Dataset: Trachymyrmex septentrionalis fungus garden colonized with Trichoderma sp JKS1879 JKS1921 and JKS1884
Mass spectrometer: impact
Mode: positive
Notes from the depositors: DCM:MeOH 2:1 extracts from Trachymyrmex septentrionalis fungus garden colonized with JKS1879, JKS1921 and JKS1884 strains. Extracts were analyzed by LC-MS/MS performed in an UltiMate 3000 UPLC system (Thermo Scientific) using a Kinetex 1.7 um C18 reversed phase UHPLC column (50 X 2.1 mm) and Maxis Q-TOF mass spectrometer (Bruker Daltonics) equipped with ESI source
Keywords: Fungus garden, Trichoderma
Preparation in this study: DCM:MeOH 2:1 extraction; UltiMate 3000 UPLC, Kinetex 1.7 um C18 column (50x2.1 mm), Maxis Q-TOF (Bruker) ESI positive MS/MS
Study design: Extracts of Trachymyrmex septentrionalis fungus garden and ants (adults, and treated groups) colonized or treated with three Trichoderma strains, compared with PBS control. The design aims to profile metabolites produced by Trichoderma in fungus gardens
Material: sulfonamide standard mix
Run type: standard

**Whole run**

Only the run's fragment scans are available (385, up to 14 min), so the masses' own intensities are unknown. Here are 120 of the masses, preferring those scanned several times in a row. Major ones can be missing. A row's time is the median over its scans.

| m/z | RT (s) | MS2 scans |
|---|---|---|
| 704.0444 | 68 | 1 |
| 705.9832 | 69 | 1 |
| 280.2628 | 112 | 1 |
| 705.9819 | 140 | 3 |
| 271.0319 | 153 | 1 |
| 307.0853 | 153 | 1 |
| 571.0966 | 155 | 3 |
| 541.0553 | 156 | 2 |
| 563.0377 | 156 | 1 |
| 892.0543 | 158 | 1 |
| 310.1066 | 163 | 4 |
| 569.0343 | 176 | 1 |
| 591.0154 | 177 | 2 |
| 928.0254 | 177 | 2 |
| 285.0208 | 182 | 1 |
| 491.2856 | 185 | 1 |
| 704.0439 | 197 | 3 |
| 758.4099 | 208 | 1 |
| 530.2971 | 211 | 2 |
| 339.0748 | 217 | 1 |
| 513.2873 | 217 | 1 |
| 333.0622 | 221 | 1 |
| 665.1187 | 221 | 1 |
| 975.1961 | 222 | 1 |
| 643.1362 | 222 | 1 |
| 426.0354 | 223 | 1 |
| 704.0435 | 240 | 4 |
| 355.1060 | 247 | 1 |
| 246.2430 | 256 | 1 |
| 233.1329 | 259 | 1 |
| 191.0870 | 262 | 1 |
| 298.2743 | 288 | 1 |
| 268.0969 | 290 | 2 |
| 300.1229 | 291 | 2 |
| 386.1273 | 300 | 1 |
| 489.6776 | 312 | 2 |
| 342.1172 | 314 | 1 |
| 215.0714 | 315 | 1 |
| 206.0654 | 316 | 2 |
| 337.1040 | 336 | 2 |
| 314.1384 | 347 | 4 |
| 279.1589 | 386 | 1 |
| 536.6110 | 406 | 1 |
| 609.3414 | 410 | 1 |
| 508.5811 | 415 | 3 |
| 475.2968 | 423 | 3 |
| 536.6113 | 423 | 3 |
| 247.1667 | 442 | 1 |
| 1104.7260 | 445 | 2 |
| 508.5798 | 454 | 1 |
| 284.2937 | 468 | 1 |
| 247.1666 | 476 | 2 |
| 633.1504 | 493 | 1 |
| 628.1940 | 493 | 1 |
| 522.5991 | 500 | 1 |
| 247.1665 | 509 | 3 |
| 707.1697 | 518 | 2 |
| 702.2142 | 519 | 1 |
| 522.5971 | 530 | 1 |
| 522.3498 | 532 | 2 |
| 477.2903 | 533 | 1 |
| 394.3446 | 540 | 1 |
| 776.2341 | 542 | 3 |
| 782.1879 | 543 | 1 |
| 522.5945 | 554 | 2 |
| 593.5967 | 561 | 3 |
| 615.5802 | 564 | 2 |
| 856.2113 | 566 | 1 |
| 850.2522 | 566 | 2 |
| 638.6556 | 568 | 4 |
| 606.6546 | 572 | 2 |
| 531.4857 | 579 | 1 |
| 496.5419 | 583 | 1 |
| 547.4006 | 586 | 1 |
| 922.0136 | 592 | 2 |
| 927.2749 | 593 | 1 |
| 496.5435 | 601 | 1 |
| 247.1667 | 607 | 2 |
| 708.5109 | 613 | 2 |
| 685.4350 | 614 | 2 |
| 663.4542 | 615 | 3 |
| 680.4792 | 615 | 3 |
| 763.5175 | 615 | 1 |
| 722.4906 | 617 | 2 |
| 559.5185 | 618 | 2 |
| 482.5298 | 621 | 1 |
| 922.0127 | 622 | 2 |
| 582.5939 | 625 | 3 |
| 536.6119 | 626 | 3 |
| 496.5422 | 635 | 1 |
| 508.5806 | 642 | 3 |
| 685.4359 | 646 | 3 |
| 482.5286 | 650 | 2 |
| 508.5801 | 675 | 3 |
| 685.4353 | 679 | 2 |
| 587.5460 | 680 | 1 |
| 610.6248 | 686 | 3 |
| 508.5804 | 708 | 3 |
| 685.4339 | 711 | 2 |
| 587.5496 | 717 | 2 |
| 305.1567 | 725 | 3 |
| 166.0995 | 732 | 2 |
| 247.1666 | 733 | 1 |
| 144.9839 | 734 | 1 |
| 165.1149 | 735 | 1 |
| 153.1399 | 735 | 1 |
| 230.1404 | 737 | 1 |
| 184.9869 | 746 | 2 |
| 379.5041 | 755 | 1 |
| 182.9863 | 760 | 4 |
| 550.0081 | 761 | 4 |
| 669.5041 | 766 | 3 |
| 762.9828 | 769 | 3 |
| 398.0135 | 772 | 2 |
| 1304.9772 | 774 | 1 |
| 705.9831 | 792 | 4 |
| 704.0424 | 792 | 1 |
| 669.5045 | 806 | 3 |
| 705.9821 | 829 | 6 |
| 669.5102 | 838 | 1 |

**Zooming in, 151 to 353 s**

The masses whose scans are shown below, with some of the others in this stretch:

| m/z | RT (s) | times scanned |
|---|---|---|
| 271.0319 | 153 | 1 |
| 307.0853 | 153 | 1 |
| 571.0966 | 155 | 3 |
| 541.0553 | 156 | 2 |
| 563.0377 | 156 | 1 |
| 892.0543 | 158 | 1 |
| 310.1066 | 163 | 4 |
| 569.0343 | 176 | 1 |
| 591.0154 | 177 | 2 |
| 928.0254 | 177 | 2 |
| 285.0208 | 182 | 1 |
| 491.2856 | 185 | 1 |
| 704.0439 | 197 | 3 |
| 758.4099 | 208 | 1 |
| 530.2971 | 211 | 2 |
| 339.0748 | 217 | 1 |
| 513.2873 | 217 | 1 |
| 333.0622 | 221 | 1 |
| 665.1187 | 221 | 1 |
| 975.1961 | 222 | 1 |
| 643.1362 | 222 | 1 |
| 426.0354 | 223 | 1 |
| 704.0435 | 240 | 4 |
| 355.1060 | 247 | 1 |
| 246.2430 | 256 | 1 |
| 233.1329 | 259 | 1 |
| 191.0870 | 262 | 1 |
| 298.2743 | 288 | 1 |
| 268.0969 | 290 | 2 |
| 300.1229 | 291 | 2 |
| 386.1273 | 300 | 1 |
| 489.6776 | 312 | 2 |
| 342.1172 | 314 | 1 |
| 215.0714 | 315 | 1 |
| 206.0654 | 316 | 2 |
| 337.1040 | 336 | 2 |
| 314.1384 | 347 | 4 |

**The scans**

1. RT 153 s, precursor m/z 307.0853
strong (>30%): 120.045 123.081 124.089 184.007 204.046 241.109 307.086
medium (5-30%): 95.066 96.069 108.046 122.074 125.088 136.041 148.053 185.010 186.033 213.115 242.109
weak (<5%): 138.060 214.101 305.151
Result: Likely Cc1cc(C)nc(NS(=O)(=O)c2ccc(NC=O)cc2)n1 (C13H14N4O3S, [M+H]+). Confidence 0.72. Likely class: Benzene and substituted derivatives.
Peaks: 307.086: precursor; 241.109: C13H13N4O+ (loss of H2O2S); 213.115: C12H13N4+ (loss of CH2O3S); 204.046: C6H10N3O3S+; 186.033: C6H8N3O2S+; 184.007: C7H6NO3S+; 136.041: C7H6NO2+; 123.081: C8H11O+; 120.045: C7H6NO+; 108.046: C6H6NO+
Structure candidates for C13H14N4O3S [M+H]+, most likely first: 0.72 Cc1cc(C)nc(NS(=O)(=O)c2ccc(NC=O)cc2)n1; 0.28 none of these

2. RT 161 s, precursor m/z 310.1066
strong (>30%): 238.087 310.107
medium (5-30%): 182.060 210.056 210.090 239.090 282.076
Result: Ion formula probably C18H16NO4+. Confidence 0.58.
Peaks: 310.107: precursor; 282.076: C16H12NO4+ (loss of C2H4); 238.087: C15H12NO2+ (loss of C3H4O2); 210.056: C13H8NO2+; 182.060: C12H8NO+

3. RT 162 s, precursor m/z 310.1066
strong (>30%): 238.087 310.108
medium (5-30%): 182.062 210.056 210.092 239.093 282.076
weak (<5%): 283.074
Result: Ion formula probably C18H16NO4+. Confidence 0.58.
Peaks: 310.108: precursor; 282.076: C16H12NO4+ (loss of C2H4); 238.087: C15H12NO2+ (loss of C3H4O2); 210.092: C14H12NO+; 210.056: C13H8NO2+; 182.062: C12H8NO+

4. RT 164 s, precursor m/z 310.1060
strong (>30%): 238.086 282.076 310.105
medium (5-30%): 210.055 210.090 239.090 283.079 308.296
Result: Ion formula probably C18H16NO4+. Confidence 0.58.
Peaks: 282.076: C16H12NO4+ (loss of C2H4); 238.086: C15H12NO2+ (loss of C3H4O2); 210.055: C13H8NO2+

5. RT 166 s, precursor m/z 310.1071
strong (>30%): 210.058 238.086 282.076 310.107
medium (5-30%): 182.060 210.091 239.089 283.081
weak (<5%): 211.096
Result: Ion formula probably C18H16NO4+. Confidence 0.58.
Peaks: 310.107: precursor; 282.076: C16H12NO4+ (loss of C2H4); 238.086: C15H12NO2+ (loss of C3H4O2); 210.091: C14H12NO+; 210.058: C13H8NO2+; 182.060: C12H8NO+

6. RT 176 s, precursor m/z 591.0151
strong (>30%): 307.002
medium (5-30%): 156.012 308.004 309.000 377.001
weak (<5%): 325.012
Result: The ion is C20H18Cl2N8NaO4S2+. Confidence 0.97. Likely class: Benzene and substituted derivatives.

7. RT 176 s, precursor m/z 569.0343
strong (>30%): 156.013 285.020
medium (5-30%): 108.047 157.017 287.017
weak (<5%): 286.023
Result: The ion is C20H19Cl2N8O4S2+. Confidence 1.00. Likely class: Benzene and substituted derivatives.
Peaks: 156.013: C6H6NO2S+; 108.047: C3H10NOS+

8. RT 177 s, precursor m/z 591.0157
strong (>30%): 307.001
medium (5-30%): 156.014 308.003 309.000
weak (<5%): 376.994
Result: The ion is C20H18Cl2N8NaO4S2+. Confidence 0.97. Likely class: Benzene and substituted derivatives.

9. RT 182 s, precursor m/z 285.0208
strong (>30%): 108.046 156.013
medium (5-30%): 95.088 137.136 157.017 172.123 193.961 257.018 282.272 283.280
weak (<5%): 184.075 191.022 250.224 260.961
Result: Sulfaclozine, Nc1ccc(S(=O)(=O)Nc2cncc(Cl)n2)cc1 or a close isomer (C10H9ClN4O2S, [M+H]+). Confidence 0.92. Likely class: Benzene and substituted derivatives.
Peaks: 156.013: C6H6NO2S+; 108.046: C6H6NO+
Structure candidates for C10H9ClN4O2S [M+H]+, most likely first: 0.43 Sulfaclozine, Nc1ccc(S(=O)(=O)Nc2cncc(Cl)n2)cc1; 0.28 Sulfachloropyridazine, Nc1ccc(S(=O)(=O)Nc2ccc(Cl)nn2)cc1; 0.29 none of these

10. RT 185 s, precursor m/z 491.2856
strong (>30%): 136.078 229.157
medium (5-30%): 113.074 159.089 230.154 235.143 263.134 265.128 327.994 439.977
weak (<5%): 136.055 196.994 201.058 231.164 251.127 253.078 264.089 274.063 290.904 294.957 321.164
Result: Ion C25H39N4O6+, likely [M+H]+ of C25H38N4O6; structure open. Confidence 0.93. Likely class: Carboxylic acids and derivatives.
Peaks: 264.089: C13H14NO5+; 229.157: C11H21N2O3+; 159.089: C5H11N4O2+; 136.078: C8H10NO+
Structure candidates for C25H38N4O6 [M+H]+, most likely first: 0.46 tyrosyl-l-valyl-l-prolyl-l-leucine, CC(C)CC(NC(=O)C1CCCN1C(=O)C(NC(=O)C(N)Cc1ccc(O)cc1)C(C)C)C(=O)O; 0.09 CCC(C)C(NC(=O)C1CCCN1C(=O)C(NC(=O)C(N)Cc1ccc(O)cc1)C(C)C)C(=O)O (in silico); 0.45 none of these

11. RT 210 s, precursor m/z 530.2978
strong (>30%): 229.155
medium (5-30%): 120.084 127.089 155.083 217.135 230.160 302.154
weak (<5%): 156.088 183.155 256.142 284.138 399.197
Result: Ion C27H40N5O6+, likely [M+H]+ of C27H39N5O6; structure open. Confidence 0.94. Likely class: Polypeptides.
Peaks: 284.138: C11H18N5O4+; 256.142: C10H18N5O3+; 217.135: C13H17N2O+; 155.083: C7H11N2O2+
Structure candidates for C27H39N5O6 [M+H]+, most likely first: 0.49 CCC(C)C(NC(=O)C1CCCN1C(=O)C(Cc1ccccc1)NC(=O)C1CCCN1C(=O)CN)C(=O)O; 0.21 CC(C)CC(NC(=O)C1CCCN1C(=O)C(Cc1ccccc1)NC(=O)C1CCCN1C(=O)CN)C(=O)O; 0.30 none of these

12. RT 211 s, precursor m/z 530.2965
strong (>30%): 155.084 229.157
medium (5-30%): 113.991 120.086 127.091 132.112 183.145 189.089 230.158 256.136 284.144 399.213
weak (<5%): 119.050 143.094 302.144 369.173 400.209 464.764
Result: Ion C27H40N5O6+, likely [M+H]+ of C27H39N5O6; structure open. Confidence 0.93. Likely class: Polypeptides. This scan alone may not settle the call.
Peaks: 369.173: C22H25O5+; 284.144: C21H18N+; 256.136: C16H18NO2+; 229.157: C11H21N2O3+; 189.089: C7H13N2O4+; 143.094: C5H11N4O+; 119.050: C8H7O+
Structure candidates for C27H39N5O6 [M+H]+, most likely first: 0.44 CCC(C)C(NC(=O)C1CCCN1C(=O)C(Cc1ccccc1)NC(=O)C1CCCN1C(=O)CN)C(=O)O; 0.19 CC(C)CC(NC(=O)C1CCCN1C(=O)C(Cc1ccccc1)NC(=O)C1CCCN1C(=O)CN)C(=O)O; 0.37 none of these

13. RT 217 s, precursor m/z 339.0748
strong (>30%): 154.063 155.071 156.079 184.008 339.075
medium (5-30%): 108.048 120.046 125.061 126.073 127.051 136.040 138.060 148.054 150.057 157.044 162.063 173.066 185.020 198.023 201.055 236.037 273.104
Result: Ion C13H15N4O5S+, likely [M+H]+ of C13H14N4O5S; structure open. Confidence 0.96. Likely class: Benzene and substituted derivatives.
Peaks: 339.075: precursor; 198.023: C8H8NO3S+; 185.020: C6H5N2O5+; 184.008: C7H6NO3S+; 157.044: C6H9N2OS+; 155.071: C8H11O3+; 154.063: C8H10O3+•; 148.054: C4H10N3OS+; 136.040: C7H6NO2+; 127.051: C5H7N2O2+; 125.061: C7H9O2+; 108.048: C3H10NOS+
Structure candidates for C13H14N4O5S [M+H]+, most likely first: 0.49 COc1cc(NS(=O)(=O)c2ccc(NC=O)cc2)nc(OC)n1; 0.06 COc1cc(OC)nc(NS(=O)(=O)c2ccc(NC=O)cc2)n1 (in silico); 0.45 none of these

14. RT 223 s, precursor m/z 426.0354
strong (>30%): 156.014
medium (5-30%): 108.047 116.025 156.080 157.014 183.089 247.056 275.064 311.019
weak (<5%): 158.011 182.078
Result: Ion C15H16N5O4S3+, likely [M+H]+ of C15H15N5O4S3; structure open. Confidence 0.83.
Peaks: 247.056: C12H11N2O2S+; 183.089: C7H11N4O2+; 157.014: C7H9S2+; 156.080: C11H10N+
Structure candidates for C15H15N5O4S3 [M+H]+, most likely first: 0.23 Cc1nnc(NS(=O)(=O)c2ccc(NS(=O)(=O)c3ccc(N)cc3)cc2)s1 (in silico); 0.77 none of these

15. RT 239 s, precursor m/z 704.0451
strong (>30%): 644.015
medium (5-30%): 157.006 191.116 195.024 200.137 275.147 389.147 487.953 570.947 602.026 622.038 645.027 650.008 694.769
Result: Formula only (level 4): C19H21ClF3N3O20, [M+H]+.
Peaks: 645.027: C17H20ClF2N2O20+ (loss of C2H2FN); 644.015: C18H18ClF3NO19+ (loss of CH4N2O); 200.137: C7H17F3N3+

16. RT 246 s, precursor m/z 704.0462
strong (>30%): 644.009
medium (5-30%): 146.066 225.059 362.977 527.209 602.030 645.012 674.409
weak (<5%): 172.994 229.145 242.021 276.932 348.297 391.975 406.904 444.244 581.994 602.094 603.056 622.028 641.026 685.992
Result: Best formula C19H21ClF3N3O20 as [M+H]+; not identified further.
Peaks: 229.145: C12H21O4+

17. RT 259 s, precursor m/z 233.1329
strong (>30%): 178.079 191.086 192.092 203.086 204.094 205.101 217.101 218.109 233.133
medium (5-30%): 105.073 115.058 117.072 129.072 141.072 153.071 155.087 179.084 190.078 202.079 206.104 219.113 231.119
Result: The ion is C18H17+. Confidence 1.00. Likely class: Dibenzocycloheptenes.
Peaks: 233.133: precursor; 218.109: C17H14+•; 217.101: C17H13+ (loss of CH4); 205.101: C16H13+ (loss of C2H4); 204.094: C16H12+•; 203.086: C16H11+ (loss of C2H6); 191.086: C15H11+ (loss of C3H6); 190.078: C15H10+•; 178.079: C14H10+•; 155.087: C12H11+ (loss of C6H6); 153.071: C12H9+ (loss of C6H8); 129.072: C10H9+; 117.072: C9H9+

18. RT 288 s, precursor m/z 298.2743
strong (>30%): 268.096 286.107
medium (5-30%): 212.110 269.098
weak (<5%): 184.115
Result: The ion is C18H36NO2+. Much of the strong signal is not assigned to this ion.

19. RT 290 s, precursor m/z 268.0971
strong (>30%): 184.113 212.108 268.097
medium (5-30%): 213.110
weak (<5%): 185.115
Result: The ion is C16H14NO3+. Confidence 0.99. Likely class: Coumarins and derivatives.
Peaks: 268.097: precursor; 212.108: C14H14NO+ (loss of C2O2); 184.113: C13H14N+ (loss of C3O3)

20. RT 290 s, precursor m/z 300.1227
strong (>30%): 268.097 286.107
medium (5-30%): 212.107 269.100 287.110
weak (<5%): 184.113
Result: Ion C17H18NO4+, likely [M+H]+ of C17H17NO4; structure open. Confidence 0.99. Likely class: Coumarins and derivatives.
Peaks: 286.107: C16H16NO4+ (loss of CH2); 268.097: C16H14NO3+ (loss of CH4O); 212.107: C14H14NO+ (loss of C3H4O3); 184.113: C13H14N+
Structure candidates for C17H17NO4 [M+H]+, most likely first: 0.20 COC(=O)c1cc2cc3c4c(c2oc1=O)CCCN4CCC3 (in silico); 0.80 none of these

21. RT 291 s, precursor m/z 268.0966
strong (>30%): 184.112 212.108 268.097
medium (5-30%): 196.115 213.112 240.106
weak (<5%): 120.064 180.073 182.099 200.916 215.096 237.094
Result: The ion is C16H14NO3+. Confidence 0.99. Likely class: Coumarins and derivatives.
Peaks: 268.097: precursor; 212.108: C14H14NO+ (loss of C2O2); 196.115: C14H14N+ (loss of C2O3); 184.112: C13H14N+ (loss of C3O3); 182.099: C13H12N+ (loss of C3H2O3)

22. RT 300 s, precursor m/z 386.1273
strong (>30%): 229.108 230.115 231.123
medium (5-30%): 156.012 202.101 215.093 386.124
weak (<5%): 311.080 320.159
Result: Ion C18H20N5O3S+, likely [M+H]+ of C18H19N5O3S; structure open. Confidence 0.96. Likely class: Benzene and substituted derivatives.
Peaks: 231.123: C15H19S+; 230.115: C15H18S+•; 229.108: C12H13N4O+; 215.093: C11H11N4O+; 156.012: C6H6NO2S+
Structure candidates for C18H19N5O3S [M+H]+, most likely first: 0.11 Nc1ccc(S(=O)(=O)Nc2nc3ccccc3nc2N2CCOCC2)cc1; 0.89 none of these

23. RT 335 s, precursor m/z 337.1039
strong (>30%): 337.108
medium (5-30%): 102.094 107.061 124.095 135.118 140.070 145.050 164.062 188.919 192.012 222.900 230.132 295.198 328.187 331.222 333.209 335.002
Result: The ion is C18H18NaO5+. This ion alone may not settle the call.

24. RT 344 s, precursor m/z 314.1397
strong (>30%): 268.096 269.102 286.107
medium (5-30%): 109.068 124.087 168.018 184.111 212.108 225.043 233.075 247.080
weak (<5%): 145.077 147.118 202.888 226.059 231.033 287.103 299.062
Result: Likely Coumarin 314, CCOC(=O)c1cc2cc3c4c(c2oc1=O)CCCN4CCC3 (C18H19NO4, [M+H]+). Confidence 0.89. Likely class: Coumarins and derivatives. This scan alone may not settle the call.
Peaks: 286.107: C16H16NO4+ (loss of C2H4); 268.096: C16H14NO3+ (loss of C2H6O); 225.043: C13H7NO3+•; 212.108: C14H14NO+; 147.118: C11H15+
Structure candidates for C18H19NO4 [M+H]+, most likely first: 0.89 Coumarin 314, CCOC(=O)c1cc2cc3c4c(c2oc1=O)CCCN4CCC3; 0.11 none of these

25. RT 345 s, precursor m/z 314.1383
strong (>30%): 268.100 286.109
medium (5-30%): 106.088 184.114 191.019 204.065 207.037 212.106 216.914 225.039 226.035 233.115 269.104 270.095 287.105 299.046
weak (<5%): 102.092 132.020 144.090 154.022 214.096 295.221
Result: Coumarin 314, CCOC(=O)c1cc2cc3c4c(c2oc1=O)CCCN4CCC3; C18H19NO4, [M+H]+. No standard was run. Confidence 0.90. Likely class: Coumarins and derivatives.
Peaks: 286.109: C16H16NO4+ (loss of C2H4); 268.100: C16H14NO3+ (loss of C2H6O); 212.106: C11H16O4+•; 204.065: C11H10NO3+; 184.114: C13H14N+; 102.092: C5H12NO+
Structure candidates for C18H19NO4 [M+H]+, most likely first: 0.90 Coumarin 314, CCOC(=O)c1cc2cc3c4c(c2oc1=O)CCCN4CCC3; 0.10 none of these

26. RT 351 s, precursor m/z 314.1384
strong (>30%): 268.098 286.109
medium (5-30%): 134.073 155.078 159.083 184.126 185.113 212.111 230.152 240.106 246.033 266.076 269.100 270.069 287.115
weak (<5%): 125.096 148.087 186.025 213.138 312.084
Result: Likely Coumarin 314, CCOC(=O)c1cc2cc3c4c(c2oc1=O)CCCN4CCC3 (C18H19NO4, [M+H]+). Confidence 0.88. Likely class: Coumarins and derivatives. This scan alone may not settle the call.
Peaks: 286.109: C16H16NO4+ (loss of C2H4); 268.098: C16H14NO3+ (loss of C2H6O); 125.096: C8H13O+
Structure candidates for C18H19NO4 [M+H]+, most likely first: 0.88 Coumarin 314, CCOC(=O)c1cc2cc3c4c(c2oc1=O)CCCN4CCC3; 0.12 none of these

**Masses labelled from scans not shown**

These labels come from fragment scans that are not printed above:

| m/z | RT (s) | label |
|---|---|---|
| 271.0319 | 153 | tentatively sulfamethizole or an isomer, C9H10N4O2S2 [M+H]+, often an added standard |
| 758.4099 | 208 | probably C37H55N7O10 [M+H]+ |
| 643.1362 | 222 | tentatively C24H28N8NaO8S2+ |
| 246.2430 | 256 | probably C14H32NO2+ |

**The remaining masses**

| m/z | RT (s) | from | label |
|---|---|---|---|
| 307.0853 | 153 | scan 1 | likely Cc1cc(C)nc(NS(=O)(=O)c2ccc(NC=O)cc2)n1, C13H14N4O3S [M+H]+ |
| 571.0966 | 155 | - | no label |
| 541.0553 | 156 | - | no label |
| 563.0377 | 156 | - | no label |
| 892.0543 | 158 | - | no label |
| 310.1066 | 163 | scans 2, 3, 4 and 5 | tentatively C18H16NO4+ |
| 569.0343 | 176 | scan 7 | C20H19Cl2N8O4S2+ |
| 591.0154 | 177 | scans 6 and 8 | C20H18Cl2N8NaO4S2+ |
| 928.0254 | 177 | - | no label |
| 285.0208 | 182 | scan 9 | Sulfaclozine or an isomer, C10H9ClN4O2S [M+H]+, often an added standard |
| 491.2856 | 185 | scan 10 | probably C25H38N4O6 [M+H]+ |
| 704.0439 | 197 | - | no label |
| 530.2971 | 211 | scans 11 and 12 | probably C27H39N5O6 [M+H]+ |
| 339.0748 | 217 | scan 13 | probably C13H14N4O5S [M+H]+ |
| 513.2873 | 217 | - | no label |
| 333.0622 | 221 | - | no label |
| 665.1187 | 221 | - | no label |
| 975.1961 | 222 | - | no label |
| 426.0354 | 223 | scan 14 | probably C15H15N5O4S3 [M+H]+ |
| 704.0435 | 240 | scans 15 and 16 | probably C19H21ClF3N3O20 [M+H]+ |
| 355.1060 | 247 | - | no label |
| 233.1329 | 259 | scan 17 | C18H17+ |
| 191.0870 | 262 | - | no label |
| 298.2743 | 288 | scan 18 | probably C18H36NO2+ (the spectrum may be mixed) |
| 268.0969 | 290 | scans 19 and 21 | C16H14NO3+ |
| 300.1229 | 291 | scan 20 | probably C17H17NO4 [M+H]+ |
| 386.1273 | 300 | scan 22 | probably C18H19N5O3S [M+H]+ |
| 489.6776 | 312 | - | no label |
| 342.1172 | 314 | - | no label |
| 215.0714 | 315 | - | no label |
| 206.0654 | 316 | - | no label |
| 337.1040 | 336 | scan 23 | probably C18H18NaO5+ |
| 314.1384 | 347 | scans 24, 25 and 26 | likely Coumarin 314, C18H19NO4 [M+H]+, usually a lab contaminant |